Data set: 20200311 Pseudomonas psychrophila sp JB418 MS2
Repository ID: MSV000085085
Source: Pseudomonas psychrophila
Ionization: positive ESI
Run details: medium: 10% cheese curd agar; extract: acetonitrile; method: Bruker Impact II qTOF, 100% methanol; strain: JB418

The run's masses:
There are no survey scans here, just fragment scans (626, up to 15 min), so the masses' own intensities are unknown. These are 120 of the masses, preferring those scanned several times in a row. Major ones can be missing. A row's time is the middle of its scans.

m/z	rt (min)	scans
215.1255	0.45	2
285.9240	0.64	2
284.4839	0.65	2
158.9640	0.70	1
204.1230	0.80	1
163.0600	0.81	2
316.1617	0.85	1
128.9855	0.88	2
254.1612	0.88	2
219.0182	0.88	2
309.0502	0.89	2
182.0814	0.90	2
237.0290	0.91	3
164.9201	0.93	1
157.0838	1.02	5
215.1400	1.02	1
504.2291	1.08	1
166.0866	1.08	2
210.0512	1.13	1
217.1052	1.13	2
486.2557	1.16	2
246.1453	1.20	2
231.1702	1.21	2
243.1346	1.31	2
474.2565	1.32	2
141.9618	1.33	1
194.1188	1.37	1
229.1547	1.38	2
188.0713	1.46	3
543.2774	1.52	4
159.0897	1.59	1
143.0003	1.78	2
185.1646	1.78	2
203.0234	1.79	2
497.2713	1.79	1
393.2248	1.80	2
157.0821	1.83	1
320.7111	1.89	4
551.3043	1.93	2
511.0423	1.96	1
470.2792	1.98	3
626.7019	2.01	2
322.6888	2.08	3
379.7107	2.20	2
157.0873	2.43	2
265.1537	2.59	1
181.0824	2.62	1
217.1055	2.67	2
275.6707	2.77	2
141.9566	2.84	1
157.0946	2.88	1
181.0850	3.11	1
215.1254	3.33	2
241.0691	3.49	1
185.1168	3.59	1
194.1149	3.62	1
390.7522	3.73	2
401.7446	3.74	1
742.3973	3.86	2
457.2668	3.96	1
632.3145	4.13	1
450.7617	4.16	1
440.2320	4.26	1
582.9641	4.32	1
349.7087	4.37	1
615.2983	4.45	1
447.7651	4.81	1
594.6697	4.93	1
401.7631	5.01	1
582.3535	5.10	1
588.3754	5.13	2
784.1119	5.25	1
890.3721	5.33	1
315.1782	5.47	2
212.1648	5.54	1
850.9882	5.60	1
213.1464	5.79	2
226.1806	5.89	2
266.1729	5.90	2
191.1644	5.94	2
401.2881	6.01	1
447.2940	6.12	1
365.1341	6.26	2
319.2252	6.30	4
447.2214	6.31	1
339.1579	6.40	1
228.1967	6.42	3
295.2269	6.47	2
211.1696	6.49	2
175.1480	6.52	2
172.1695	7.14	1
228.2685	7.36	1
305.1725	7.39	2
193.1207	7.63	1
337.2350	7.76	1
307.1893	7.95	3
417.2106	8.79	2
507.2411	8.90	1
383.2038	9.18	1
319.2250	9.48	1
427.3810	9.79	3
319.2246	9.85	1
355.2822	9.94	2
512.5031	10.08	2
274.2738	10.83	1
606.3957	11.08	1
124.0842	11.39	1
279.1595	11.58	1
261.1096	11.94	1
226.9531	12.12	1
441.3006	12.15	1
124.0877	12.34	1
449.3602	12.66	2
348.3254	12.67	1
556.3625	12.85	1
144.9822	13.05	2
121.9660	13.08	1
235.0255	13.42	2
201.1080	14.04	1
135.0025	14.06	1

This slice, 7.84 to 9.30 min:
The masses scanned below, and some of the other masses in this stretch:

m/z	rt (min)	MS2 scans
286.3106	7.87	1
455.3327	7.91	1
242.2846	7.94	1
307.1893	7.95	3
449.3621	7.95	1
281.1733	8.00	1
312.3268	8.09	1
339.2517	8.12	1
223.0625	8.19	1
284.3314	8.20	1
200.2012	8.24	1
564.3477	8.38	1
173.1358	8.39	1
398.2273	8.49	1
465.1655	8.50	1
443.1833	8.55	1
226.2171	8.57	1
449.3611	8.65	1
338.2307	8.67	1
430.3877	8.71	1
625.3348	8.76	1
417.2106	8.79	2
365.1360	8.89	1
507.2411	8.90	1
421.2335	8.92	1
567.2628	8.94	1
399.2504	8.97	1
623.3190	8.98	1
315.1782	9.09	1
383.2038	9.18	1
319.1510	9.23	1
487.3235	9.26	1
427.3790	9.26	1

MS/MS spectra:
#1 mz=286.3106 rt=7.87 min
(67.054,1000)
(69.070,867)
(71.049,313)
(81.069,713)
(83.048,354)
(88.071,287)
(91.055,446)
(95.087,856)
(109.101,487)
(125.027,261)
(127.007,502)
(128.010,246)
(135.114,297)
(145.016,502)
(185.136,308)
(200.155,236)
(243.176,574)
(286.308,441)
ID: Tentative composition C18H40NO+. Some main peaks are unassigned, so the spectrum may be mixed.

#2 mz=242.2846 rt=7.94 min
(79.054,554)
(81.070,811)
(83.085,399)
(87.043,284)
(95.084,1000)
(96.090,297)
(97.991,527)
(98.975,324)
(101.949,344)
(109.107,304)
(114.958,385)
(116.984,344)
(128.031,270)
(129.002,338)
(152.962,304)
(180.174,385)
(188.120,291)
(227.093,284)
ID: Tentative composition C16H36N+. Some main peaks are unassigned, so the spectrum may be mixed.

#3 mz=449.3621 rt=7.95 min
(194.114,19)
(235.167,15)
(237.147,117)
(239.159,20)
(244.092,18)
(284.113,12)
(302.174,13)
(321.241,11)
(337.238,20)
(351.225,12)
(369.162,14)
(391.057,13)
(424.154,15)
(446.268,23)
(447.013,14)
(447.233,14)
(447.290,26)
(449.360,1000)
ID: Unassigned.

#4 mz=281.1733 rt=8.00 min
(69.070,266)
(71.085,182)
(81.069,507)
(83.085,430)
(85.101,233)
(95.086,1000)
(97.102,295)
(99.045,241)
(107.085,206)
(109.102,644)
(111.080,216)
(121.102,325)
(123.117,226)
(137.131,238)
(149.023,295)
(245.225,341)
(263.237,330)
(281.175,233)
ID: Tentative composition C16H25O4+. This spectrum alone may not be enough to confirm it. (p = 0.77).
Annotated peaks:
  69.070 = C5H9+
  71.085 = C5H11+
  81.069 = C6H9+
  83.085 = C6H11+ (C10H14O4 lost)
  85.101 = C6H13+ (C10H12O4 lost)
  95.086 = C7H11+ (C9H14O4 lost)
  97.102 = C7H13+ (C9H12O4 lost)
  99.045 = C5H7O2+ (C11H18O2 lost)
  107.085 = C8H11+ (C8H14O4 lost)
  109.102 = C8H13+ (C8H12O4 lost)
  111.080 = C7H11O+ (C9H14O3 lost)
  121.102 = C9H13+ (C7H12O4 lost)
  123.117 = C9H15+ (C7H10O4 lost)
  137.131 = C10H17+ (C6H8O4 lost)
  149.023 = C8H5O3+
  281.175 = precursor

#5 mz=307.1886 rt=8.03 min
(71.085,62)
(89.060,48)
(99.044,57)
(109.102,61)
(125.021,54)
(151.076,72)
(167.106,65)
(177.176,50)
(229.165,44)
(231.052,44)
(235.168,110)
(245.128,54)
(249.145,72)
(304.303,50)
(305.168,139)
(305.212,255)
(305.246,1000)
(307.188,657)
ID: Tentative composition C18H27O4+. This spectrum alone may not be enough to confirm it. Some main peaks are unassigned, so the spectrum may be mixed.

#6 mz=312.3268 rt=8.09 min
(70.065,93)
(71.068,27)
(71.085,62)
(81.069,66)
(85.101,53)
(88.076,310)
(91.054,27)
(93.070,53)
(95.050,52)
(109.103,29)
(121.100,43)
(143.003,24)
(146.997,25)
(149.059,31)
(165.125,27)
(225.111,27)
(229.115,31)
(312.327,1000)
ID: Tentative composition C20H42NO+. (p = 0.57).
Annotated peaks:
  70.065 = C4H8N+
  71.085 = C5H11+
  81.069 = C6H9+
  85.101 = C6H13+
  88.076 = C4H10NO+
  93.070 = C7H9+
  121.100 = C9H13+
  312.327 = precursor
Candidates for C20H41NO [M+H]+, with the chance of each:
  0.14 4-hexadecylmorpholine, CCCCCCCCCCCCCCCCN1CCOCC1
  0.86 none of these

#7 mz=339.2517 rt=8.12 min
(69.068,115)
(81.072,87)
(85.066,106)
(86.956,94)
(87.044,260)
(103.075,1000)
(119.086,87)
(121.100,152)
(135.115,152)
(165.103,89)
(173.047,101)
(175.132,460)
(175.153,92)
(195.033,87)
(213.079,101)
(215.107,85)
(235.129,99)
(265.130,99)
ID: Tentative composition C20H35O4+. (p = 0.73).
Annotated peaks:
  87.044 = C4H7O2+
  103.075 = C5H11O2+
  119.086 = C9H11+
  175.132 = C9H19O3+ (C11H16O lost)

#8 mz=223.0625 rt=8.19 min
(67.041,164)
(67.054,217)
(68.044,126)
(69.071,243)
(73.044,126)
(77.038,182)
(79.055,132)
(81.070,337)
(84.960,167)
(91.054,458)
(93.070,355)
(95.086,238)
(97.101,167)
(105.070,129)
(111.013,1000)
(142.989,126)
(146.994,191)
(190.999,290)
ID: Small ions: 105.070 C8H9+, 97.101 C7H13+, 95.086 C7H11+, 93.070 C7H9+, 91.054 C7H7+, 81.070 C6H9+, 79.055 C6H7+, 77.038 C6H5+, 67.054 C5H7+. Possible markers: 91.054 (benzyl or tropylium).

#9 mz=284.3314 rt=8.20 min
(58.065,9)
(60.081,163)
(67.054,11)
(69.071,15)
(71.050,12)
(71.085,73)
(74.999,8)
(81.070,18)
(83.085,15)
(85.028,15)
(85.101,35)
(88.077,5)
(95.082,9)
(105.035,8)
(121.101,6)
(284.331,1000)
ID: C19H42N+; most likely C19H42N as [M]+. No structure assigned. (p = 0.94).
Annotated peaks:
  58.065 = C3H8N+
  60.081 = C3H10N+
  69.071 = C5H9+
  71.085 = C5H11+
  83.085 = C6H11+
  85.101 = C6H13+ (C13H29N lost)
  284.331 = precursor
Candidates for C19H42N [M]+, with the chance of each:
  0.17 cetrimonium, CCCCCCCCCCCCCCCC[N+](C)(C)C
  0.83 none of these

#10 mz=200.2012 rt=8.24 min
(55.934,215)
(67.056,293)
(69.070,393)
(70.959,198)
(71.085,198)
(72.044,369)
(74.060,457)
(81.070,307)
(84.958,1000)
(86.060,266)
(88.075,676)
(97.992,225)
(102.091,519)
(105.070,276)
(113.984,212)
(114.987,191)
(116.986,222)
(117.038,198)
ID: C12H26NO+; most likely C12H25NO as [M+H]+. No structure assigned. Some main peaks are unassigned, so the spectrum may be mixed.

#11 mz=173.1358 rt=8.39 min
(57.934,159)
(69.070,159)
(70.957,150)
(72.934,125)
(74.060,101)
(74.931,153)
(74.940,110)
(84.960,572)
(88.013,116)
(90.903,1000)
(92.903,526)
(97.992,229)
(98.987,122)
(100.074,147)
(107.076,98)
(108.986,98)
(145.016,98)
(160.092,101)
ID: Small ions: 69.070 C5H9+.

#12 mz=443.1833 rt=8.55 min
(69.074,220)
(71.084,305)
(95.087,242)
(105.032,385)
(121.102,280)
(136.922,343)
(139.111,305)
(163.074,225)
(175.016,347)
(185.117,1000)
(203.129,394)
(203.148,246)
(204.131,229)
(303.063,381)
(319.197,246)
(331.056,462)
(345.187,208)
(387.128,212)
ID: Small ions: 121.102 C9H13+, 71.084 C5H11+.

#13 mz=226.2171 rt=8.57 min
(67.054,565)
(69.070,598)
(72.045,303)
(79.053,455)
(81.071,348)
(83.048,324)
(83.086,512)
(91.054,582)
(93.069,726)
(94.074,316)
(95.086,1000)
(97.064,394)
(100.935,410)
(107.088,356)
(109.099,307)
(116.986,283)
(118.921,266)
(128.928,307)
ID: C14H28NO+; most likely C14H27NO as [M+H]+. No structure assigned.

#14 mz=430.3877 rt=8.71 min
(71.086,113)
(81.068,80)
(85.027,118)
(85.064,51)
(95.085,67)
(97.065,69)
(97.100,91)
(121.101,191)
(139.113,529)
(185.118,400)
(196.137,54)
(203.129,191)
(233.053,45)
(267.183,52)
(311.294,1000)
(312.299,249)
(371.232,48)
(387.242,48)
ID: Small ions: 121.101 C9H13+, 97.100 C7H13+, 97.065 C6H9O+, 95.085 C7H11+, 71.086 C5H11+.

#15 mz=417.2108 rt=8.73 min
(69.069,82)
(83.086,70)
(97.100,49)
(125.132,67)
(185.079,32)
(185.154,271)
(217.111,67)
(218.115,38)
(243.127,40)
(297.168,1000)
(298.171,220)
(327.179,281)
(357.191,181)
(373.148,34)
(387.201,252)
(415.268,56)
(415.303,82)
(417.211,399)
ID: Losses from the precursor: CH2O to 387.201, C2H4O2 to 357.191. Small ions: 125.132 C9H17+, 83.086 C6H11+, 69.069 C5H9+.

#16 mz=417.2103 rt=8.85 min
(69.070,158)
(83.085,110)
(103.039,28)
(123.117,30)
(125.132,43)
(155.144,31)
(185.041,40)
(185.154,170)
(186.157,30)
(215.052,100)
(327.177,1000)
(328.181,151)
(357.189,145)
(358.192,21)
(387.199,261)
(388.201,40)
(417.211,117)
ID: Losses from the precursor: CH2O to 387.199, C2H4O2 to 357.189. Small ions: 83.085 C6H11+, 69.070 C5H9+. Candidate ion formulas, none certain: C24H33O4S+ 0.22.

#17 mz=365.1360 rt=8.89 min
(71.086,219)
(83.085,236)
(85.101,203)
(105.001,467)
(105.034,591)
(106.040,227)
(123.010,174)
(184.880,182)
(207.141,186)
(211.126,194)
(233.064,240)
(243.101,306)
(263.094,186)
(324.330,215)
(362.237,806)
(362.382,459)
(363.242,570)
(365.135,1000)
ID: Small ions: 85.101 C6H13+, 83.085 C6H11+, 71.086 C5H11+.

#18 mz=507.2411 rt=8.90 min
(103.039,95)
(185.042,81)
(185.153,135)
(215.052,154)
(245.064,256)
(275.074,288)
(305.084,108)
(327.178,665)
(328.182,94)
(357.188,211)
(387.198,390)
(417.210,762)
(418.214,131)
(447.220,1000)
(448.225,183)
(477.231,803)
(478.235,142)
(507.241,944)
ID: Losses from the precursor: CH2O to 477.231, C2H4O2 to 447.220, C6H12O6 to 327.178. Small ions: 103.039 C4H7O3+. Candidate ion formulas, none certain: C27H39O7S+ 0.10.

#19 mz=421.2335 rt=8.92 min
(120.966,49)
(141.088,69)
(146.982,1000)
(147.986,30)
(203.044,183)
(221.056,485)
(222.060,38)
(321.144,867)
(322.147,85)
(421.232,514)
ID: C18H39NaO7P+; most likely C18H39O7P as [M+Na]+. No structure assigned. (p = 1.00).
Annotated peaks:
  141.088 = C6H14NaO2+
  146.982 = C2H5NaO4P+
  203.044 = C6H13NaO4P+
  321.144 = C12H27NaO6P+ (C6H12O lost)
Candidates for C18H39O7P [M+Na]+, with the chance of each:
  0.17 Tri(butoxyethyl)phosphate, CCCCOCCOP(=O)(OCCOCCCC)OCCOCCCC
  0.83 none of these

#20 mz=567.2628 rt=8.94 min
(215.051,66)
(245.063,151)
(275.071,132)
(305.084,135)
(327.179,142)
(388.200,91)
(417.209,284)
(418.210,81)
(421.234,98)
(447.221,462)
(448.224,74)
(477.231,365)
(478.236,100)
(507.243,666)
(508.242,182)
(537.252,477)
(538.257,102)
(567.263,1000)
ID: Losses from the precursor: CH2O to 537.252, C2H4O2 to 507.243.

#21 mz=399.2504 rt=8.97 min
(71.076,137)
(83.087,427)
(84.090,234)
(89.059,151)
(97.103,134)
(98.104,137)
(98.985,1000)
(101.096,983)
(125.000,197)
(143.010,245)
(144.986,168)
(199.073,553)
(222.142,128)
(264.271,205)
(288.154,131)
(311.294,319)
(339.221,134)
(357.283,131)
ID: Comes out with scan 19, and together they fit one molecule, C18H39O7P, as [M+Na]+ there and [M+H]+ here. [M+H]+ of C18H39O7P; best candidate, uncertain: Tri(butoxyethyl)phosphate, CCCCOCCOP(=O)(OCCOCCCC)OCCOCCCC.

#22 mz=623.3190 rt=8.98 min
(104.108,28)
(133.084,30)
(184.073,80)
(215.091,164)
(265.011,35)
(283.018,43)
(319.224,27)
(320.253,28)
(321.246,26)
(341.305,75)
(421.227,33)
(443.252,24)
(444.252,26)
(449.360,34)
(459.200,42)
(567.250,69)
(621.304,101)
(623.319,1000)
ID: Losses from the precursor: C6H12O6 to 443.252.

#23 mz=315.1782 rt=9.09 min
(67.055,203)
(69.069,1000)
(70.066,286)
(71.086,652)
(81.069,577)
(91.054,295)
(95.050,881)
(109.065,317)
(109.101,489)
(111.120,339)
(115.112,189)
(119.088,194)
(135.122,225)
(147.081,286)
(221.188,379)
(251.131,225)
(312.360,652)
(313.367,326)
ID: Small ions: 109.101 C8H13+, 95.050 C6H7O+, 91.054 C7H7+, 81.069 C6H9+, 71.086 C5H11+, 70.066 C4H8N+, 69.069 C5H9+. Possible markers: 91.054 (benzyl or tropylium), 70.066 (proline immonium).

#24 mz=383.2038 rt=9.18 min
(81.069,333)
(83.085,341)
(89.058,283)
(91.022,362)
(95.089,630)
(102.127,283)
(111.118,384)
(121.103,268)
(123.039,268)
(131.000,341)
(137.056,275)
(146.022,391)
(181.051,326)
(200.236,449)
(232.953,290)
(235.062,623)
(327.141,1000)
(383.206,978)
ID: Losses from the precursor: C4H8 to 327.141. Small ions: 102.127 C6H16N+, 83.085 C6H11+, 81.069 C6H9+.

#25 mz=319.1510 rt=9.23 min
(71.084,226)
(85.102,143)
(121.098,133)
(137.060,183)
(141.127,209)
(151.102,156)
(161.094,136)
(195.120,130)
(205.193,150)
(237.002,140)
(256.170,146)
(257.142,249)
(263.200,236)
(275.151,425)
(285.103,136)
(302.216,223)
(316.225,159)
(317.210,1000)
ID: Small ions: 85.102 C6H13+.

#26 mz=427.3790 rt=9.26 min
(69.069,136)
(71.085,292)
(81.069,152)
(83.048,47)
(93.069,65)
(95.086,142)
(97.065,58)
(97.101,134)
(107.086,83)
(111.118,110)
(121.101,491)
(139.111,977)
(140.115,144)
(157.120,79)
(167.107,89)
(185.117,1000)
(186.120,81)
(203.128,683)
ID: C26H51O4+; most likely C26H50O4 as [M+H]+. No structure assigned. (p = 0.95).
Annotated peaks:
  69.069 = C5H9+
  71.085 = C5H11+
  81.069 = C6H9+
  83.048 = C5H7O+
  93.069 = C7H9+
  95.086 = C7H11+
  97.065 = C6H9O+
  97.101 = C7H13+
  107.086 = C8H11+
  121.101 = C9H13+
  139.111 = C9H15O+
  167.107 = C10H15O2+
  185.117 = C10H17O3+
  203.128 = C10H19O4+
Candidates for C26H50O4 [M+H]+, with the chance of each:
  0.23 bis (2ethylhexyl) sebacate, CCCCC(CC)COC(=O)CCCCCCCCC(=O)OCC(CC)CCCC
  0.09 Dioctyl sebacate, CCCCCCCCOC(=O)CCCCCCCCC(=O)OCCCCCCCC
  0.05 10-O-(2-ethylhexyl) 1-O-octyl decanedioate, CCCCCCCCOC(=O)CCCCCCCCC(=O)OCC(CC)CCCC
  0.04 bis(6-methylheptyl) decanedioate, CC(C)CCCCCOC(=O)CCCCCCCCC(=O)OCCCCCC(C)C
  0.59 none of these

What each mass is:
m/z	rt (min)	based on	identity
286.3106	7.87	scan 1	tentatively C18H40NO+ (the spectrum may be mixed)
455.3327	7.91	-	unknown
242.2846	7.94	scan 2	tentatively C16H36N+ (the spectrum may be mixed)
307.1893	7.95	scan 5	tentatively C18H27O4+ (the spectrum may be mixed)
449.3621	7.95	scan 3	unknown
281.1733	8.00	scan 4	tentatively C16H25O4+
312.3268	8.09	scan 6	tentatively C20H42NO+
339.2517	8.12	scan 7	tentatively C20H35O4+
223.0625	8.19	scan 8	unknown
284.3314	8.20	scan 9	probably C19H42N [M]+
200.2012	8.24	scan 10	probably C12H25NO [M+H]+ (the spectrum may be mixed)
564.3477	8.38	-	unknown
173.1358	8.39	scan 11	unknown
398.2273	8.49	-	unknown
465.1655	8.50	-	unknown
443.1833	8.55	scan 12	unknown
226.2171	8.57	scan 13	probably C14H27NO [M+H]+
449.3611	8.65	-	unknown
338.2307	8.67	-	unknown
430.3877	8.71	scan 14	unknown
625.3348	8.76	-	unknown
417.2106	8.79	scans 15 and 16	unknown
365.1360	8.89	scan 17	unknown
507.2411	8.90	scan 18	unknown
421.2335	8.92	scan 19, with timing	probably [M+Na]+ of the molecule that gives 399.2504 (tentatively Tri(butoxyethyl)phosphate), usually a lab contaminant
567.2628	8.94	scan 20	unknown
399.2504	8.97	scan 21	tentatively Tri(butoxyethyl)phosphate, C18H39O7P [M+H]+, usually a lab contaminant
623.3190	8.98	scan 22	unknown
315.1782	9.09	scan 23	unknown
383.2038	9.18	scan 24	unknown
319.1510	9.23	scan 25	unknown
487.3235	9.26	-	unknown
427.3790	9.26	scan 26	probably C26H50O4 [M+H]+

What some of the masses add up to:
- At 8.97 min, 2 masses probably come from one molecule, tentatively Tri(butoxyethyl)phosphate (C18H39O7P), usually a lab contaminant: 399.2504 [M+H]+ and 421.2335 [M+Na]+.